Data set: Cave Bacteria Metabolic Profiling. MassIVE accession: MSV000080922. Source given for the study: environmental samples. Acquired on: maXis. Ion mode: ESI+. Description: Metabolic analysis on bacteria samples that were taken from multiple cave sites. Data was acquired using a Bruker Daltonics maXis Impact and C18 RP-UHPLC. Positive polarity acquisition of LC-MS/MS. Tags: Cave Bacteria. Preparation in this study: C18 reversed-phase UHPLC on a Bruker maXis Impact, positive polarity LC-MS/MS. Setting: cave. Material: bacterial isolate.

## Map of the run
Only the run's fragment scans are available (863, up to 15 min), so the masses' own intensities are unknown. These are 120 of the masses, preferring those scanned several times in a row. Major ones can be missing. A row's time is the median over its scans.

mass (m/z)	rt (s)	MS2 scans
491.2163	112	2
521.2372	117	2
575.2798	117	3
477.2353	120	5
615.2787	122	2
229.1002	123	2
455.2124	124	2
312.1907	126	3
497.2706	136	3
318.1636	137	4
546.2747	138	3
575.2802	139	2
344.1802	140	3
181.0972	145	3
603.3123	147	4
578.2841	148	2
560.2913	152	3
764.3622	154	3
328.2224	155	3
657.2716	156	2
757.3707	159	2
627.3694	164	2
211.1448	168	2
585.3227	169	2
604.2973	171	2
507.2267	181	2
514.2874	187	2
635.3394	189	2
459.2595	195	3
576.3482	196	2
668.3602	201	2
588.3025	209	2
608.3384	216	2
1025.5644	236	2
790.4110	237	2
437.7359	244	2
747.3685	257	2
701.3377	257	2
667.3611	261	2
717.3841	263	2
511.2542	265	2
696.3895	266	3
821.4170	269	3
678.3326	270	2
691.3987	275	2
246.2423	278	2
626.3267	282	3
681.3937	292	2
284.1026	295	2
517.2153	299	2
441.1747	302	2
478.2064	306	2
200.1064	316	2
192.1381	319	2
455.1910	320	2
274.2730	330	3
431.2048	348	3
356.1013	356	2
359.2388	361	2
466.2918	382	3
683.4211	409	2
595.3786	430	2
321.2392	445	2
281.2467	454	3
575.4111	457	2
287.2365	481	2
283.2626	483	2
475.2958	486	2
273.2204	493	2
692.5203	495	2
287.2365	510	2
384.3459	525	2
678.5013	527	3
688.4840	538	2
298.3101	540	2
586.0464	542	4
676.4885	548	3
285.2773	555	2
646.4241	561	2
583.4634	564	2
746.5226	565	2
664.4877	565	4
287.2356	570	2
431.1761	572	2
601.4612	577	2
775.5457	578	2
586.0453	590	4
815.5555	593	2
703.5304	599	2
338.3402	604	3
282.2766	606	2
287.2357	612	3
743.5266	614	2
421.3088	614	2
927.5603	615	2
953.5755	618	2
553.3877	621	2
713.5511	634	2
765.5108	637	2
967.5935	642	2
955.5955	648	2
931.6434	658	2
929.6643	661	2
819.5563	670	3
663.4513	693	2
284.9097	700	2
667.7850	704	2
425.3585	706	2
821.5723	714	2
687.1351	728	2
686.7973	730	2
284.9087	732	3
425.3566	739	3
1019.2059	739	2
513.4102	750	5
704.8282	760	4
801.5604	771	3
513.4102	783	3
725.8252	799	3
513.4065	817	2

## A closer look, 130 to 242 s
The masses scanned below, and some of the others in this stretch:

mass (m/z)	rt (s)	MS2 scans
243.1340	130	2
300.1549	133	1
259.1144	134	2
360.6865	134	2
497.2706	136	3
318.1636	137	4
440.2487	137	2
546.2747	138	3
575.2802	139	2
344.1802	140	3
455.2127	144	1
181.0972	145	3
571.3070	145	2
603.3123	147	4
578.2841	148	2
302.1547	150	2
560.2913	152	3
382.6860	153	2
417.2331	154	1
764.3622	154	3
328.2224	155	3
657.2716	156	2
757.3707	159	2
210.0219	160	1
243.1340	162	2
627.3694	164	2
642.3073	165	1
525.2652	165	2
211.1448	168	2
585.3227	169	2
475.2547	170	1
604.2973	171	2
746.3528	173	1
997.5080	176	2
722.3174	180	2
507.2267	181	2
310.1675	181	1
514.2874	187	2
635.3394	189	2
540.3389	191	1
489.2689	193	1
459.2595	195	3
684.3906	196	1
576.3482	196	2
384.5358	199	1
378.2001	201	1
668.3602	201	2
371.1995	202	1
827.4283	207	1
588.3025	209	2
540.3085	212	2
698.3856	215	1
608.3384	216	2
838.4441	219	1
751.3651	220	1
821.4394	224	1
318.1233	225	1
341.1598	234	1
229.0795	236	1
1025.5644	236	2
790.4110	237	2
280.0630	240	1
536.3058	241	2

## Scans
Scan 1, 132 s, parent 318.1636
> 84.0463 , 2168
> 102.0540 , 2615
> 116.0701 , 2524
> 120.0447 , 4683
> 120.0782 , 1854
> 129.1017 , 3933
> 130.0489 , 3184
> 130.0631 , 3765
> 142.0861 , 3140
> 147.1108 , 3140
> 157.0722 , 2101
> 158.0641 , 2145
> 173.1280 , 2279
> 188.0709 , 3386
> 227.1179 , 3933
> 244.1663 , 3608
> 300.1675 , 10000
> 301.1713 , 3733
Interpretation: Ion C13H24N3O6+, likely [M+H]+ of C13H23N3O6; structure open. (p = 0.77).
Peak assignments:
- m/z 244.1663 C11H22N3O3+ (C2H2O3 lost)
- m/z 188.0709 C11H10NO2+
- m/z 173.1280 C8H17N2O2+
- m/z 142.0861 C7H12NO2+
- m/z 130.0489 C5H8NO3+
- m/z 129.1017 C6H13N2O+
- m/z 120.0447 C7H6NO+
- m/z 116.0701 C5H10NO2+
- m/z 102.0540 C4H8NO2+
- m/z 84.0463 C4H6NO+

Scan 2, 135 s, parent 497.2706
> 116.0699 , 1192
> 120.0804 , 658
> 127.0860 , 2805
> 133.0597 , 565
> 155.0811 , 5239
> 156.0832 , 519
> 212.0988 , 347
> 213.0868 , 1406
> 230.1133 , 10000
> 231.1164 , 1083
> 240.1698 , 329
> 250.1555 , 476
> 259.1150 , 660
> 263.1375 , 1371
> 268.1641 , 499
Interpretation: [M+H]+ of C22H36N6O7; a weak lead is CCC(C)C(NC(=O)C1CCCN1C(=O)CN)C(=O)N1CCCC1C(=O)NC(CC(N)=O)C(=O)O or something close to it. (p = 0.52). Likely class: Polypeptides.
Peak assignments:
- m/z 250.1555 C13H20N3O2+
- m/z 230.1133 C9H16N3O4+
- m/z 155.0811 C7H11N2O2+
- m/z 133.0597 C4H9N2O3+
- m/z 127.0860 C6H11N2O+
- m/z 120.0804 C8H10N+
- m/z 116.0699 C5H10NO2+

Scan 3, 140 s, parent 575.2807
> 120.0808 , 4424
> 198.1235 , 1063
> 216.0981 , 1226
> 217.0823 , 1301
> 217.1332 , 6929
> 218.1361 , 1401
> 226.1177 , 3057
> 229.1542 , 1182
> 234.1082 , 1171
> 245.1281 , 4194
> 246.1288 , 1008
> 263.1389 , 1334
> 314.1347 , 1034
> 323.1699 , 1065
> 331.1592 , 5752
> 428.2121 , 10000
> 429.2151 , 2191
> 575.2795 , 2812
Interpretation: Likely NC(=O)CCC(NC(=O)C1CCCN1C(=O)C1CCCN1C(=O)C(N)Cc1ccccc1)C(=O)NC(CO)C(=O)O or a close isomer (C27H38N6O8, [M+H]+). (p = 0.75). Likely class: Polypeptides.
Peak assignments:
- m/z 575.2795 C27H39N6O8+ (precursor)
- m/z 314.1347 C13H20N3O6+
- m/z 263.1389 C14H19N2O3+
- m/z 245.1281 C14H17N2O2+
- m/z 234.1082 C8H16N3O5+
- m/z 229.1542 C11H21N2O3+
- m/z 226.1177 C10H16N3O3+
- m/z 217.1332 C13H17N2O+
- m/z 216.0981 C8H14N3O4+
- m/z 198.1235 C9H16N3O2+
- m/z 120.0808 C8H10N+

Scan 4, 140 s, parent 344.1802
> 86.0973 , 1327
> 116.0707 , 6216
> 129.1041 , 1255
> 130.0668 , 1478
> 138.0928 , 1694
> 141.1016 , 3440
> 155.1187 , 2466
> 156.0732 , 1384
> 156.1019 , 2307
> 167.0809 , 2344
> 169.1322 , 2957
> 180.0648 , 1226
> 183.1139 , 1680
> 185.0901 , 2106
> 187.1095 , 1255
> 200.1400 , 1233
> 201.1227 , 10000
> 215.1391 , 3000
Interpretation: [M+H]+ of C15H25N3O6; a weak lead is Asp-Ile-Pro, CCC(C)C(NC(=O)C(N)CC(=O)O)C(=O)N1CCCC1C(=O)O or something close to it. (p = 0.50). Likely class: Carboxylic acids and derivatives. A better scan would help confirm this.
Peak assignments:
- m/z 215.1391 C10H19N2O3+
- m/z 201.1227 C9H17N2O3+
- m/z 200.1400 C9H18N3O2+
- m/z 187.1095 C8H15N2O3+
- m/z 185.0901 C8H13N2O3+
- m/z 183.1139 C9H15N2O2+
- m/z 180.0648 C9H10NO3+
- m/z 169.1322 C9H17N2O+
- m/z 167.0809 C8H11N2O2+
- m/z 156.1019 C8H14NO2+
- m/z 155.1187 C8H15N2O+
- m/z 141.1016 C7H13N2O+
- m/z 138.0928 C8H12NO+
- m/z 130.0668 C9H8N+
- m/z 129.1041 C6H13N2O+
- m/z 116.0707 C5H10NO2+
- m/z 86.0973 C5H12N+
Ranked candidates for C15H25N3O6 [M+H]+:
- Asp-Ile-Pro, CCC(C)C(NC(=O)C(N)CC(=O)O)C(=O)N1CCCC1C(=O)O 0.31
- Asp-Leu-Pro, CC(C)CC(NC(=O)C(N)CC(=O)O)C(=O)N1CCCC1C(=O)O 0.03
- not listed 0.66

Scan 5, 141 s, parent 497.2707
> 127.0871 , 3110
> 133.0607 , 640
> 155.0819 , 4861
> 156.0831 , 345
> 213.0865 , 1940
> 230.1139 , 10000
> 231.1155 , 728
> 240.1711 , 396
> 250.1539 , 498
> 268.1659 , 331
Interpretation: [M+H]+ of C22H36N6O7; a weak lead is CCC(C)C(NC(=O)C1CCCN1C(=O)CN)C(=O)N1CCCC1C(=O)NC(CC(N)=O)C(=O)O or something close to it. (p = 0.52). Likely class: Polypeptides.
Peak assignments:
- m/z 230.1139 C9H16N3O4+
- m/z 155.0819 C7H11N2O2+
- m/z 133.0607 C4H9N2O3+
- m/z 127.0871 C6H11N2O+

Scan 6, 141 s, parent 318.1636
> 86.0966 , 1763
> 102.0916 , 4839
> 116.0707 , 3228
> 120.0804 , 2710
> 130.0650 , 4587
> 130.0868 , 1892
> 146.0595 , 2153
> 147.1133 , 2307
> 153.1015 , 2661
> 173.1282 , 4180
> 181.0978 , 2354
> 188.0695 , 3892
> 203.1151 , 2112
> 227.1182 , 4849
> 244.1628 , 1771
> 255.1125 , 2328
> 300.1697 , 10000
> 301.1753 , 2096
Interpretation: Tentative composition C13H24N3O6+. A better scan would help confirm this. (p = 0.73).
Peak assignments:
- m/z 188.0695 C11H10NO2+
- m/z 181.0978 C9H13N2O2+
- m/z 173.1282 C8H17N2O2+
- m/z 153.1015 C8H13N2O+
- m/z 147.1133 C6H15N2O2+
- m/z 146.0595 C9H8NO+
- m/z 130.0868 C6H12NO2+
- m/z 130.0650 C9H8N+
- m/z 120.0804 C8H10N+
- m/z 116.0707 C5H10NO2+
- m/z 102.0916 C5H12NO+
- m/z 86.0966 C5H12N+

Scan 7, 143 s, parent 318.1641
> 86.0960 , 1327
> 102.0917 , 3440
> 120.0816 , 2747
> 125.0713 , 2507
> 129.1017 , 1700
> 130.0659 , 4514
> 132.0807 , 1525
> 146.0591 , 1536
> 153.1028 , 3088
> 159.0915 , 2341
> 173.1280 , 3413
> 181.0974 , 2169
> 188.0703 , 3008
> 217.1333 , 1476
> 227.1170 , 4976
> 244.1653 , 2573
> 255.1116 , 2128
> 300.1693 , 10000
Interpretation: Tentative composition C13H24N3O6+. A better scan would help confirm this. (p = 0.61).
Peak assignments:
- m/z 244.1653 C11H22N3O3+ (C2H2O3 lost)
- m/z 188.0703 C11H10NO2+
- m/z 181.0974 C9H13N2O2+
- m/z 173.1280 C8H17N2O2+
- m/z 159.0915 C10H11N2+
- m/z 153.1028 C8H13N2O+
- m/z 146.0591 C9H8NO+
- m/z 132.0807 C9H10N+
- m/z 130.0659 C9H8N+
- m/z 129.1017 C6H13N2O+
- m/z 125.0713 C6H9N2O+
- m/z 120.0816 C8H10N+
- m/z 102.0917 C5H12NO+
- m/z 86.0960 C5H12N+

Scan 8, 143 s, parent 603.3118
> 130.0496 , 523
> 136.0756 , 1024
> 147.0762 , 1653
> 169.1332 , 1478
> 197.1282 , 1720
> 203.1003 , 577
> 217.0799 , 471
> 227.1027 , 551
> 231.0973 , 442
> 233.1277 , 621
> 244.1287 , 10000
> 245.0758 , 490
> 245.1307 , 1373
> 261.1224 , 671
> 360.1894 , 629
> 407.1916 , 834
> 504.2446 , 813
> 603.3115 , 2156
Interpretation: Likely CC(C)C(N)C(=O)N1CCCC1C(=O)NC(Cc1ccc(O)cc1)C(=O)N1CCCC1C(=O)NC(CCC(N)=O)C(=O)O or a close isomer (C29H42N6O8, [M+H]+). (p = 0.75). Likely class: Polypeptides.
Peak assignments:
- m/z 603.3115 C29H43N6O8+ (precursor)
- m/z 504.2446 C24H34N5O7+ (C5H9NO lost)
- m/z 244.1287 C10H18N3O4+
- m/z 233.1277 C13H17N2O2+
- m/z 197.1282 C10H17N2O2+
- m/z 169.1332 C9H17N2O+
- m/z 147.0762 C5H11N2O3+
- m/z 136.0756 C8H10NO+
- m/z 130.0496 C5H8NO3+

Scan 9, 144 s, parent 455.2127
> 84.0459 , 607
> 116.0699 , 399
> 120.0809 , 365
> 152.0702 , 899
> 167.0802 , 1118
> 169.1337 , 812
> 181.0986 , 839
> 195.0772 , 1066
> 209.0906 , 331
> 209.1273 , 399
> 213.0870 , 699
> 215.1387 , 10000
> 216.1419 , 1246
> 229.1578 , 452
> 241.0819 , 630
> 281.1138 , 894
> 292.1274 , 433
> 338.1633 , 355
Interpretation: Ion C20H31N4O8+, likely [M+H]+ of C20H30N4O8; structure open. (p = 0.90).
Peak assignments:
- m/z 292.1274 C14H18N3O4+
- m/z 281.1138 C13H17N2O5+
- m/z 241.0819 C10H13N2O5+
- m/z 229.1578 C16H21O+
- m/z 215.1387 C10H19N2O3+
- m/z 213.0870 C9H13N2O4+
- m/z 195.0772 C9H11N2O3+
- m/z 181.0986 C9H13N2O2+
- m/z 169.1337 C9H17N2O+
- m/z 167.0802 C8H11N2O2+
- m/z 152.0702 C8H10NO2+
- m/z 84.0459 C4H6NO+
Ranked candidates for C20H30N4O8 [M+H]+:
- CC(C)C(NC(=O)C1CCCN1C(=O)C(CCC(=O)O)NC(=O)C1CCC(=O)N1)C(=O)O (in silico) 0.16
- not listed 0.84

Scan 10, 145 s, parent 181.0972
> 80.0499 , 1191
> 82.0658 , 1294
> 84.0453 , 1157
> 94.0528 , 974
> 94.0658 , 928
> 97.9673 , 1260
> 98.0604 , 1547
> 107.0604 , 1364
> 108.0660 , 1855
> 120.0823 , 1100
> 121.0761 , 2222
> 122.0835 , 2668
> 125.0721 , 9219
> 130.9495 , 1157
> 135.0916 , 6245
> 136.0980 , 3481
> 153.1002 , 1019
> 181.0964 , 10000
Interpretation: Tentative composition C9H13N2O2+. Possibly formed in the source. (p = 0.83).
Peak assignments:
- m/z 181.0964 C9H13N2O2+ (precursor)
- m/z 135.0916 C8H11N2+ (CH2O2 lost)
- m/z 125.0721 C6H9N2O+ (C3H4O lost)
- m/z 121.0761 C7H9N2+ (C2H4O2 lost)
- m/z 120.0823 C8H10N+ (CH3NO2 lost)
- m/z 107.0604 C6H7N2+ (C3H6O2 lost)
- m/z 98.0604 C5H8NO+ (C4H5NO lost)
- m/z 94.0658 C6H8N+ (C3H5NO2 lost)
- m/z 84.0453 C4H6NO+ (C5H7NO lost)
- m/z 82.0658 C5H8N+ (C4H5NO2 lost)
- m/z 80.0499 C5H6N+

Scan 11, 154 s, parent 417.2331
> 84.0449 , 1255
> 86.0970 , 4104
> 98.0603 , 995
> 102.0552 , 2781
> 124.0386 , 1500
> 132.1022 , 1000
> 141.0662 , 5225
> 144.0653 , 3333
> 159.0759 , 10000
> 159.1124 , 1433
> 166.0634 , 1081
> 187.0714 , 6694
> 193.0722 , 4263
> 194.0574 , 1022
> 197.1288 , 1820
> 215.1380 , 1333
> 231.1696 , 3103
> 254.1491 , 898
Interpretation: Ion C18H33N4O7+, likely [M+H]+ of C18H32N4O7; structure open. (p = 0.95).
Peak assignments:
- m/z 254.1491 C12H20N3O3+
- m/z 231.1696 C11H23N2O3+
- m/z 215.1380 C10H19N2O3+
- m/z 197.1288 C10H17N2O2+
- m/z 194.0574 C8H8N3O3+
- m/z 187.0714 C7H11N2O4+
- m/z 166.0634 C12H8N+
- m/z 159.1124 C7H15N2O2+
- m/z 159.0759 C6H11N2O3+
- m/z 144.0653 C6H10NO3+
- m/z 141.0662 C6H9N2O2+
- m/z 132.1022 C6H14NO2+
- m/z 124.0386 C6H6NO2+
- m/z 102.0552 C4H8NO2+
- m/z 98.0603 C5H8NO+
- m/z 86.0970 C5H12N+
- m/z 84.0449 C4H6NO+

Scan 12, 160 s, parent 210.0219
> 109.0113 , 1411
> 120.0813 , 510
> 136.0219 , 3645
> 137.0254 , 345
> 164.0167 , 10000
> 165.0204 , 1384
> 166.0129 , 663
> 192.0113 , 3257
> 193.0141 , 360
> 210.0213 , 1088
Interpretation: Ion C9H8NO3S+, likely [M+H]+ of C9H7NO3S; structure open. (p = 1.00).
Peak assignments:
- m/z 210.0213 C9H8NO3S+ (precursor)
- m/z 192.0113 C9H6NO2S+ (H2O lost)
- m/z 164.0167 C8H6NOS+ (CH2O2 lost)
- m/z 136.0219 C7H6NS+ (C2H2O3 lost)
- m/z 109.0113 C6H5S+
Ranked candidates for C9H7NO3S [M+H]+:
- 2-(2-oxo-1,3-benzothiazol-3-yl)acetic acid, O=C(O)Cn1c(=O)sc2ccccc21 0.17
- 2-(2-thiophen-2-yl-1,3-oxazol-4-yl)acetic acid, O=C(O)Cc1coc(-c2cccs2)n1 0.09
- not listed 0.74

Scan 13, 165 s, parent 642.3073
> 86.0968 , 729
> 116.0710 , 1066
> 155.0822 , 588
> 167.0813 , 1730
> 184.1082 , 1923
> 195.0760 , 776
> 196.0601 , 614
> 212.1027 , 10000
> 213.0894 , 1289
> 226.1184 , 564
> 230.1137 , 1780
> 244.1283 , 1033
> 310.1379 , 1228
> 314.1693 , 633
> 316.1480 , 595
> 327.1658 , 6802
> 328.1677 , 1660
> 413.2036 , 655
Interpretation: Ion C27H44N7O11+, likely [M+H]+ of C27H43N7O11; structure open. (p = 0.92).
Peak assignments:
- m/z 226.1184 C10H16N3O3+
- m/z 212.1027 C9H14N3O3+
- m/z 195.0760 C9H11N2O3+
- m/z 184.1082 C8H14N3O2+
- m/z 167.0813 C8H11N2O2+
- m/z 155.0822 C7H11N2O2+
- m/z 116.0710 C5H10NO2+
- m/z 86.0968 C5H12N+

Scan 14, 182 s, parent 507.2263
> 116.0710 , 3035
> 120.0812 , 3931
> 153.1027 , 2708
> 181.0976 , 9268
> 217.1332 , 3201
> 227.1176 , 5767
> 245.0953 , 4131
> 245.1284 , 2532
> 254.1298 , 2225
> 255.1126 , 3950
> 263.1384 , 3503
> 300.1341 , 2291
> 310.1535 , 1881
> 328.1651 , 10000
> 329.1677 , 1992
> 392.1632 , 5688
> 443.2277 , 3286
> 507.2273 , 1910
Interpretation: Ion C24H35N4O6S+, likely [M+H]+ of C24H34N4O6S; structure open. (p = 0.96). Likely class: Polypeptides.
Peak assignments:
- m/z 507.2273 C24H35N4O6S+ (precursor)
- m/z 328.1651 C18H22N3O3+
- m/z 310.1535 C18H20N3O2+
- m/z 300.1341 C16H18N3O3+
- m/z 263.1384 C14H19N2O3+
- m/z 245.1284 C14H17N2O2+
- m/z 217.1332 C13H17N2O+
- m/z 181.0976 C9H13N2O2+
- m/z 153.1027 C8H13N2O+
- m/z 120.0812 C8H10N+
- m/z 116.0710 C5H10NO2+
Ranked candidates for C24H34N4O6S [M+H]+:
- CS(=O)CCC(N)C(=O)N1CCCC1C(=O)NC(Cc1ccccc1)C(=O)N1CCCC1C(=O)O (in silico) 0.11
- not listed 0.89

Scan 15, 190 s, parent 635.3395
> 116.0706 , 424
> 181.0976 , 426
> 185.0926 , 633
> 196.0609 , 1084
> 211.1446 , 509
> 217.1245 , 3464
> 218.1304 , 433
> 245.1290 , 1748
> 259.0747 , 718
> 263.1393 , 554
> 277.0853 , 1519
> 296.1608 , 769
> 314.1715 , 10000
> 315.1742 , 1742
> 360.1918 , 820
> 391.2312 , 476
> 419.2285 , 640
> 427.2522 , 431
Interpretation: Ion C28H48N6NaO9+, likely [M+Na]+ of C28H48N6O9; structure open. This ion alone may not settle the call. (p = 0.87).
Peak assignments:
- m/z 217.1245 C14H17O2+
- m/z 116.0706 C5H10NO2+

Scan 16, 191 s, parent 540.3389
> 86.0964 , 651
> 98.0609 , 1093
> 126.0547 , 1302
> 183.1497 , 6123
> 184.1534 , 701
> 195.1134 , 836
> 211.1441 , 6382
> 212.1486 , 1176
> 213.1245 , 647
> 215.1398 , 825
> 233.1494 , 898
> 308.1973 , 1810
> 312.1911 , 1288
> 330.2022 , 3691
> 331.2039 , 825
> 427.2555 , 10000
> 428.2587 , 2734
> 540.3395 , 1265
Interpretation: Ion C26H46N5O7+, likely [M+H]+ of C26H45N5O7; structure open. (p = 0.96). Likely class: Polypeptides.
Peak assignments:
- m/z 540.3395 C26H46N5O7+ (precursor)
- m/z 308.1973 C16H26N3O3+
- m/z 233.1494 C10H21N2O4+
- m/z 215.1398 C10H19N2O3+
- m/z 213.1245 C10H17N2O3+
- m/z 211.1441 C11H19N2O2+
- m/z 195.1134 C10H15N2O2+
- m/z 183.1497 C10H19N2O+
- m/z 126.0547 C6H8NO2+
- m/z 98.0609 C5H8NO+
- m/z 86.0964 C5H12N+
Ranked candidates for C26H45N5O7 [M+H]+:
- CCC(C)C(N)C(=O)N1CCCC1C(=O)N1CCCC1C(=O)NC(CC(C)C)C(=O)NC(C(=O)O)C(C)O 0.46
- CCC(C)C(N)C(=O)N1CCCC1C(=O)N1CCCC1C(=O)NC(C(=O)NC(C(=O)O)C(C)O)C(C)CC (in silico) 0.04
- CC(C)CC(N)C(=O)N1CCCC1C(=O)N1CCCC1C(=O)NC(CC(C)C)C(=O)NC(C(=O)O)C(C)O (in silico) 0.03
- not listed 0.47

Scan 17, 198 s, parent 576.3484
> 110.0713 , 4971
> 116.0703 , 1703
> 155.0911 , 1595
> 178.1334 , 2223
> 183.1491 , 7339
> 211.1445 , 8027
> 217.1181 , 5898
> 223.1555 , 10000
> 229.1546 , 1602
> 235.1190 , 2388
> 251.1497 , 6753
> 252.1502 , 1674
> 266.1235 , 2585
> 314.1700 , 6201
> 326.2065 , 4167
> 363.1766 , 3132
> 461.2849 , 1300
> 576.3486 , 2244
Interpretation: [M+H]+ of C28H45N7O6; a weak lead is CC(C)CC(NC(=O)C1CCCN1C(=O)C(CC(C)C)NC(=O)C(N)Cc1cnc[nH]1)C(=O)N1CCCC1C(=O)O or something close to it. (p = 0.51). Likely class: Polypeptides.
Peak assignments:
- m/z 576.3486 C28H46N7O6+ (precursor)
- m/z 229.1546 C11H21N2O3+
- m/z 211.1445 C11H19N2O2+
- m/z 183.1491 C10H19N2O+
- m/z 178.1334 C10H16N3+
- m/z 116.0703 C5H10NO2+
- m/z 110.0713 C5H8N3+

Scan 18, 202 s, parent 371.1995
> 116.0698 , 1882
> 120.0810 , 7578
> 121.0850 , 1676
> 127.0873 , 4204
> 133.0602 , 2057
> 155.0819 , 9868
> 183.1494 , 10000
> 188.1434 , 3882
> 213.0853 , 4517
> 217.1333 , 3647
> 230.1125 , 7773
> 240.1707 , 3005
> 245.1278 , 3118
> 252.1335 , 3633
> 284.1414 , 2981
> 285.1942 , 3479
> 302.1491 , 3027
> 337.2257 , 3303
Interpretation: Low-mass fragments fit 116.0698 C5H10NO2+. Formula: undetermined. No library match.

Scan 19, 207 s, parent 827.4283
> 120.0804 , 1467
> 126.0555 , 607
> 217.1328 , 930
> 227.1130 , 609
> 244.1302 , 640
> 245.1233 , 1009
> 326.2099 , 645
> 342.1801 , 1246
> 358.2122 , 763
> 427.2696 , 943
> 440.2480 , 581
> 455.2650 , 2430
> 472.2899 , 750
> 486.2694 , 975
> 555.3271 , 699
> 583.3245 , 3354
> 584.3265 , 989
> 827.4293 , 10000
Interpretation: Ion C40H59N8O11+, likely [M+H]+ of C40H58N8O11; structure open. (p = 0.92). Likely class: Polypeptides.
Peak assignments:
- m/z 827.4293 C40H59N8O11+ (precursor)
- m/z 217.1328 C13H17N2O+
- m/z 126.0555 C6H8NO2+
- m/z 120.0804 C8H10N+

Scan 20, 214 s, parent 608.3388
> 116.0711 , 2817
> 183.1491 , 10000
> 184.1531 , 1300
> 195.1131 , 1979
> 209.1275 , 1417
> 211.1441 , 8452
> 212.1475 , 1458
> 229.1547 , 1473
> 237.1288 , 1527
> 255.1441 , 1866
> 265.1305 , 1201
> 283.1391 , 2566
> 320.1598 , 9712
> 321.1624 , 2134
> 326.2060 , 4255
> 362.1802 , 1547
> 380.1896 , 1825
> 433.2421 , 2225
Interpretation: Ion C28H46N7O8+, likely [M+H]+ of C28H45N7O8; structure open. (p = 0.86).
Peak assignments:
- m/z 229.1547 C11H21N2O3+
- m/z 211.1441 C11H19N2O2+
- m/z 209.1275 C11H17N2O2+
- m/z 195.1131 C10H15N2O2+
- m/z 183.1491 C10H19N2O+
- m/z 116.0711 C5H10NO2+

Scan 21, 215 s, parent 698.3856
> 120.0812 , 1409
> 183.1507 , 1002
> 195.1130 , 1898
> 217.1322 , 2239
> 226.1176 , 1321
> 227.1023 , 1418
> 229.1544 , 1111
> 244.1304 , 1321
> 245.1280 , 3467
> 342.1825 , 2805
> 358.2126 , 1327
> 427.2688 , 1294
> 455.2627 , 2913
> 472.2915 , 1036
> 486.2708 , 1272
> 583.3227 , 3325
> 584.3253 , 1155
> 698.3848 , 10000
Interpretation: Ion C35H52N7O8+, likely [M+H]+ of C35H51N7O8; structure open. (p = 0.98). Likely class: Polypeptides.
Peak assignments:
- m/z 698.3848 C35H52N7O8+ (precursor)
- m/z 245.1280 C14H17N2O2+
- m/z 229.1544 C11H21N2O3+
- m/z 226.1176 C10H16N3O3+
- m/z 195.1130 C10H15N2O2+
- m/z 183.1507 C10H19N2O+
- m/z 120.0812 C8H10N+

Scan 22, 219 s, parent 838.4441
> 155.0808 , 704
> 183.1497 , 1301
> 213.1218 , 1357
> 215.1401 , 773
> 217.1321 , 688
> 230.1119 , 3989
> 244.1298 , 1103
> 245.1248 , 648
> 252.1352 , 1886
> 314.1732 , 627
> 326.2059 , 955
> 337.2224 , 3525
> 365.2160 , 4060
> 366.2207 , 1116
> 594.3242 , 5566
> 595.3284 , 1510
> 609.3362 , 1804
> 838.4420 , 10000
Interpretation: Ion C41H60N9O10+, likely [M+H]+ of C41H59N9O10; structure open. (p = 0.93). Likely class: Peptidomimetics.
Peak assignments:
- m/z 838.4420 C41H60N9O10+ (precursor)
- m/z 252.1352 C12H18N3O3+
- m/z 215.1401 C10H19N2O3+
- m/z 183.1497 C10H19N2O+
Ranked candidates for C41H59N9O10 [M+H]+:
- CCC(C)C(NC(=O)C1CCCN1C(=O)CNC(=O)C1CCCN1C(=O)C(Cc1ccccc1)NC(=O)C1CCCN1)C(=O)N1CCCC1C(=O)NC(CC(N)=O)C(=O)O 0.52
- CC(C)CC(NC(=O)C1CCCN1C(=O)CNC(=O)C1CCCN1C(=O)C(Cc1ccccc1)NC(=O)C1CCCN1)C(=O)N1CCCC1C(=O)NC(CC(N)=O)C(=O)O (in silico) 0.05
- not listed 0.43

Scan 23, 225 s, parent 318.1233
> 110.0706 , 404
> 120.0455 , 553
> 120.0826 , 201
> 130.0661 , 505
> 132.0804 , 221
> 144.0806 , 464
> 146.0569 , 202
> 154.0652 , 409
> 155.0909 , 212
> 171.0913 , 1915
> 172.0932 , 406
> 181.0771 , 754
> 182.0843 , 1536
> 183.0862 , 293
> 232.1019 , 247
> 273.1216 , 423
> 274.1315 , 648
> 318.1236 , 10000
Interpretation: Composition C19H16N3O2+; not identified further. (p = 0.95).
Peak assignments:
- m/z 318.1236 C19H16N3O2+ (precursor)
- m/z 274.1315 C18H16N3+ (CO2 lost)
- m/z 181.0771 C12H9N2+
- m/z 171.0913 C11H11N2+
- m/z 154.0652 C11H8N+
- m/z 144.0806 C10H10N+
- m/z 132.0804 C9H10N+
- m/z 130.0661 C9H8N+
- m/z 120.0826 C8H10N+
- m/z 120.0455 C7H6NO+
- m/z 110.0706 C5H8N3+

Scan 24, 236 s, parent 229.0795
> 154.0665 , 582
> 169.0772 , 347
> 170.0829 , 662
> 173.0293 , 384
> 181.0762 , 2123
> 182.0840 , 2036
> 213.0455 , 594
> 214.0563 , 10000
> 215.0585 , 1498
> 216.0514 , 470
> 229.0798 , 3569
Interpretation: Ion C13H13N2S+, likely [M+H]+ of C13H12N2S; structure open. (p = 0.97).
Peak assignments:
- m/z 229.0798 C13H13N2S+ (precursor)
- m/z 181.0762 C12H9N2+ (CH4S lost)
- m/z 154.0665 C11H8N+ (C2H5NS lost)
Ranked candidates for C13H12N2S [M+H]+:
- 1-methyl-4-methylthio-beta-carboline, CSc1cnc(C)c2[nH]c3ccccc3c12 0.41
- CSc1ccc2c(c1)[nH]c1c(C)nccc12 (in silico) 0.03
- CSc1cc2c([nH]c3ccccc32)c(C)n1 (in silico) 0.03
- not listed 0.53

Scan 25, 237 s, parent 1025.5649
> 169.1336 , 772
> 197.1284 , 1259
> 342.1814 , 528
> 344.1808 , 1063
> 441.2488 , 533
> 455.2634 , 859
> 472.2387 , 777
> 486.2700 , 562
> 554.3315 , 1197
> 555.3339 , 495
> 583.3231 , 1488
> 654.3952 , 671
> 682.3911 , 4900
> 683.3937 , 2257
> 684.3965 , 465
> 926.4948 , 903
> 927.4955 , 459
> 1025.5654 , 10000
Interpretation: Tentative composition C50H77N10O13+. (p = 0.52).
Peak assignments:
- m/z 1025.5654 C50H77N10O13+ (precursor)
- m/z 197.1284 C10H17N2O2+
- m/z 169.1336 C9H17N2O+

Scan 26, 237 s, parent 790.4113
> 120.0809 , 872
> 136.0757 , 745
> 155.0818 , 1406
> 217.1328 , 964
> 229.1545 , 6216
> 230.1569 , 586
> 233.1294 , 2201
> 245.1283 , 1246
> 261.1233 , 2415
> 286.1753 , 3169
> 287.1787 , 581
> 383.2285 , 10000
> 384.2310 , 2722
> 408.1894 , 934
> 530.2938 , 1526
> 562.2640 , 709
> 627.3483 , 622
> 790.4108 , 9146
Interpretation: Likely CCC(C)C(NC(=O)C1CCCN1C(=O)CNC(=O)C1CCCN1C(=O)C(Cc1ccccc1)NC(=O)C1CCCN1C(=O)C(N)Cc1ccc(O)cc1)C(=O)O or a close isomer (C41H55N7O9, [M+H]+). (p = 0.72).
Peak assignments:
- m/z 790.4108 C41H56N7O9+ (precursor)
- m/z 261.1233 C14H17N2O3+
- m/z 245.1283 C14H17N2O2+
- m/z 233.1294 C13H17N2O2+
- m/z 229.1545 C11H21N2O3+
- m/z 217.1328 C13H17N2O+
- m/z 155.0818 C7H11N2O2+
- m/z 136.0757 C8H10NO+
- m/z 120.0809 C8H10N+

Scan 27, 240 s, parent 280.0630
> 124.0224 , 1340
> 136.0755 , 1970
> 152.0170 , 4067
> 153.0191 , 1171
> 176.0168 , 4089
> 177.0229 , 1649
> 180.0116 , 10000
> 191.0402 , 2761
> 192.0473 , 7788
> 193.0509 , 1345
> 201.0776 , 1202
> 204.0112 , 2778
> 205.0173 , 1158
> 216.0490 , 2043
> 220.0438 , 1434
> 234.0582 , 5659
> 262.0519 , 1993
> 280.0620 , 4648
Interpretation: Ion C13H14NO4S+, likely [M+H]+ of C13H13NO4S; structure open. (p = 0.76).
Peak assignments:
- m/z 280.0620 C13H14NO4S+ (precursor)
- m/z 262.0519 C13H12NO3S+ (H2O lost)
- m/z 234.0582 C12H12NO2S+ (CH2O2 lost)
- m/z 220.0438 C11H10NO2S+ (C2H4O2 lost)
- m/z 216.0490 C12H10NOS+ (CH2O2 + H2O lost)
- m/z 204.0112 C10H6NO2S+ (C3H8O2 lost)
- m/z 192.0473 C10H10NOS+ (C3H4O3 lost)
- m/z 180.0116 C8H6NO2S+
- m/z 176.0168 C9H6NOS+
- m/z 152.0170 C7H6NOS+
- m/z 136.0755 C8H10NO+
- m/z 124.0224 C6H6NS+

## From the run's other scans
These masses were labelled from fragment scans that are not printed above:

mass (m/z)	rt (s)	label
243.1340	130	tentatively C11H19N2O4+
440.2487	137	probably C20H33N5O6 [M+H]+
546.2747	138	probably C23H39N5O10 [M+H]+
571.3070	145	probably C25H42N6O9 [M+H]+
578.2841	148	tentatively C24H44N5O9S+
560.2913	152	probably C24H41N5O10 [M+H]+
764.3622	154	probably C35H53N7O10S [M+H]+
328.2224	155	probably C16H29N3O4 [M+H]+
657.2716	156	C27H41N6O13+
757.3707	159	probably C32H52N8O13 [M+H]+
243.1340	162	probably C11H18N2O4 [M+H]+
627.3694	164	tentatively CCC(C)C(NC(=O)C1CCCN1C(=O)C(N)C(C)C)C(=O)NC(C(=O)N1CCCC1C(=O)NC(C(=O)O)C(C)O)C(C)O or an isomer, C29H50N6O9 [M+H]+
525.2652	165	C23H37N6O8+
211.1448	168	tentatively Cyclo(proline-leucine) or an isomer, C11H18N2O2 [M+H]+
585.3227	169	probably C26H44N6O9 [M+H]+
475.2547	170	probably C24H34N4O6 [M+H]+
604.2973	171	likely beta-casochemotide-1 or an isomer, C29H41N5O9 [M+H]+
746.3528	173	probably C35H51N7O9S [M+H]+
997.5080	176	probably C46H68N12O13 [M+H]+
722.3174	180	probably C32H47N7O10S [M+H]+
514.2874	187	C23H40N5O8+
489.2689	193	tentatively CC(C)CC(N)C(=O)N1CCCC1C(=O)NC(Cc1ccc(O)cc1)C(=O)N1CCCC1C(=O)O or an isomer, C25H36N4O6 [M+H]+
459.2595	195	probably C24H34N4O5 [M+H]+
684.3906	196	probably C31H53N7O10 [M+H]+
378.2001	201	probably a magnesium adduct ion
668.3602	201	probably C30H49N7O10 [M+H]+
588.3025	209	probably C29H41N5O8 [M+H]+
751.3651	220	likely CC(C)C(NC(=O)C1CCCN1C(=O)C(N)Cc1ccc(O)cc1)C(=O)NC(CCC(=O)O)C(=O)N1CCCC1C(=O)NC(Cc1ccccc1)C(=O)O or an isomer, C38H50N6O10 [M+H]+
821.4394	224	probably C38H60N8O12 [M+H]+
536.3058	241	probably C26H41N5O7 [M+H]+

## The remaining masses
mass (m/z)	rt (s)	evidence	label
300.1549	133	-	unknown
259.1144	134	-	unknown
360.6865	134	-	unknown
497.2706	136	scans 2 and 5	tentatively CCC(C)C(NC(=O)C1CCCN1C(=O)CN)C(=O)N1CCCC1C(=O)NC(CC(N)=O)C(=O)O or an isomer, C22H36N6O7 [M+H]+
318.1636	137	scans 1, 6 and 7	probably C13H23N3O6 [M+H]+
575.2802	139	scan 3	likely NC(=O)CCC(NC(=O)C1CCCN1C(=O)C1CCCN1C(=O)C(N)Cc1ccccc1)C(=O)NC(CO)C(=O)O or an isomer, C27H38N6O8 [M+H]+
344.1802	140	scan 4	tentatively Asp-Ile-Pro or an isomer, C15H25N3O6 [M+H]+
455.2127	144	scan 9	probably C20H30N4O8 [M+H]+
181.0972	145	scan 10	tentatively C9H13N2O2+
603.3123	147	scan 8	likely CC(C)C(N)C(=O)N1CCCC1C(=O)NC(Cc1ccc(O)cc1)C(=O)N1CCCC1C(=O)NC(CCC(N)=O)C(=O)O or an isomer, C29H42N6O8 [M+H]+
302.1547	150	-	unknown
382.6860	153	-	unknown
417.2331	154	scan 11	probably C18H32N4O7 [M+H]+
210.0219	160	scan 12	probably C9H7NO3S [M+H]+
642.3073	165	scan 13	probably C27H43N7O11 [M+H]+
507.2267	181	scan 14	probably C24H34N4O6S [M+H]+
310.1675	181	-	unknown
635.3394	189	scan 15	probably C28H48N6O9 [M+Na]+
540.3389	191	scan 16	probably C26H45N5O7 [M+H]+
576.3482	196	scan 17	tentatively CC(C)CC(NC(=O)C1CCCN1C(=O)C(CC(C)C)NC(=O)C(N)Cc1cnc[nH]1)C(=O)N1CCCC1C(=O)O or an isomer, C28H45N7O6 [M+H]+
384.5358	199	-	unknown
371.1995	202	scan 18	unknown
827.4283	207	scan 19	probably C40H58N8O11 [M+H]+
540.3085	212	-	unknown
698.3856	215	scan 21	probably C35H51N7O8 [M+H]+
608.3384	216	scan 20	probably C28H45N7O8 [M+H]+
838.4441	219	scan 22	probably C41H59N9O10 [M+H]+
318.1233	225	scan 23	C19H16N3O2+
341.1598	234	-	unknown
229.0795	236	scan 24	probably C13H12N2S [M+H]+
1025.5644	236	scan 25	tentatively C50H77N10O13+
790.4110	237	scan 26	likely CCC(C)C(NC(=O)C1CCCN1C(=O)CNC(=O)C1CCCN1C(=O)C(Cc1ccccc1)NC(=O)C1CCCN1C(=O)C(N)Cc1ccc(O)cc1)C(=O)O or an isomer, C41H55N7O9 [M+H]+
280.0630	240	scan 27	probably C13H13NO4S [M+H]+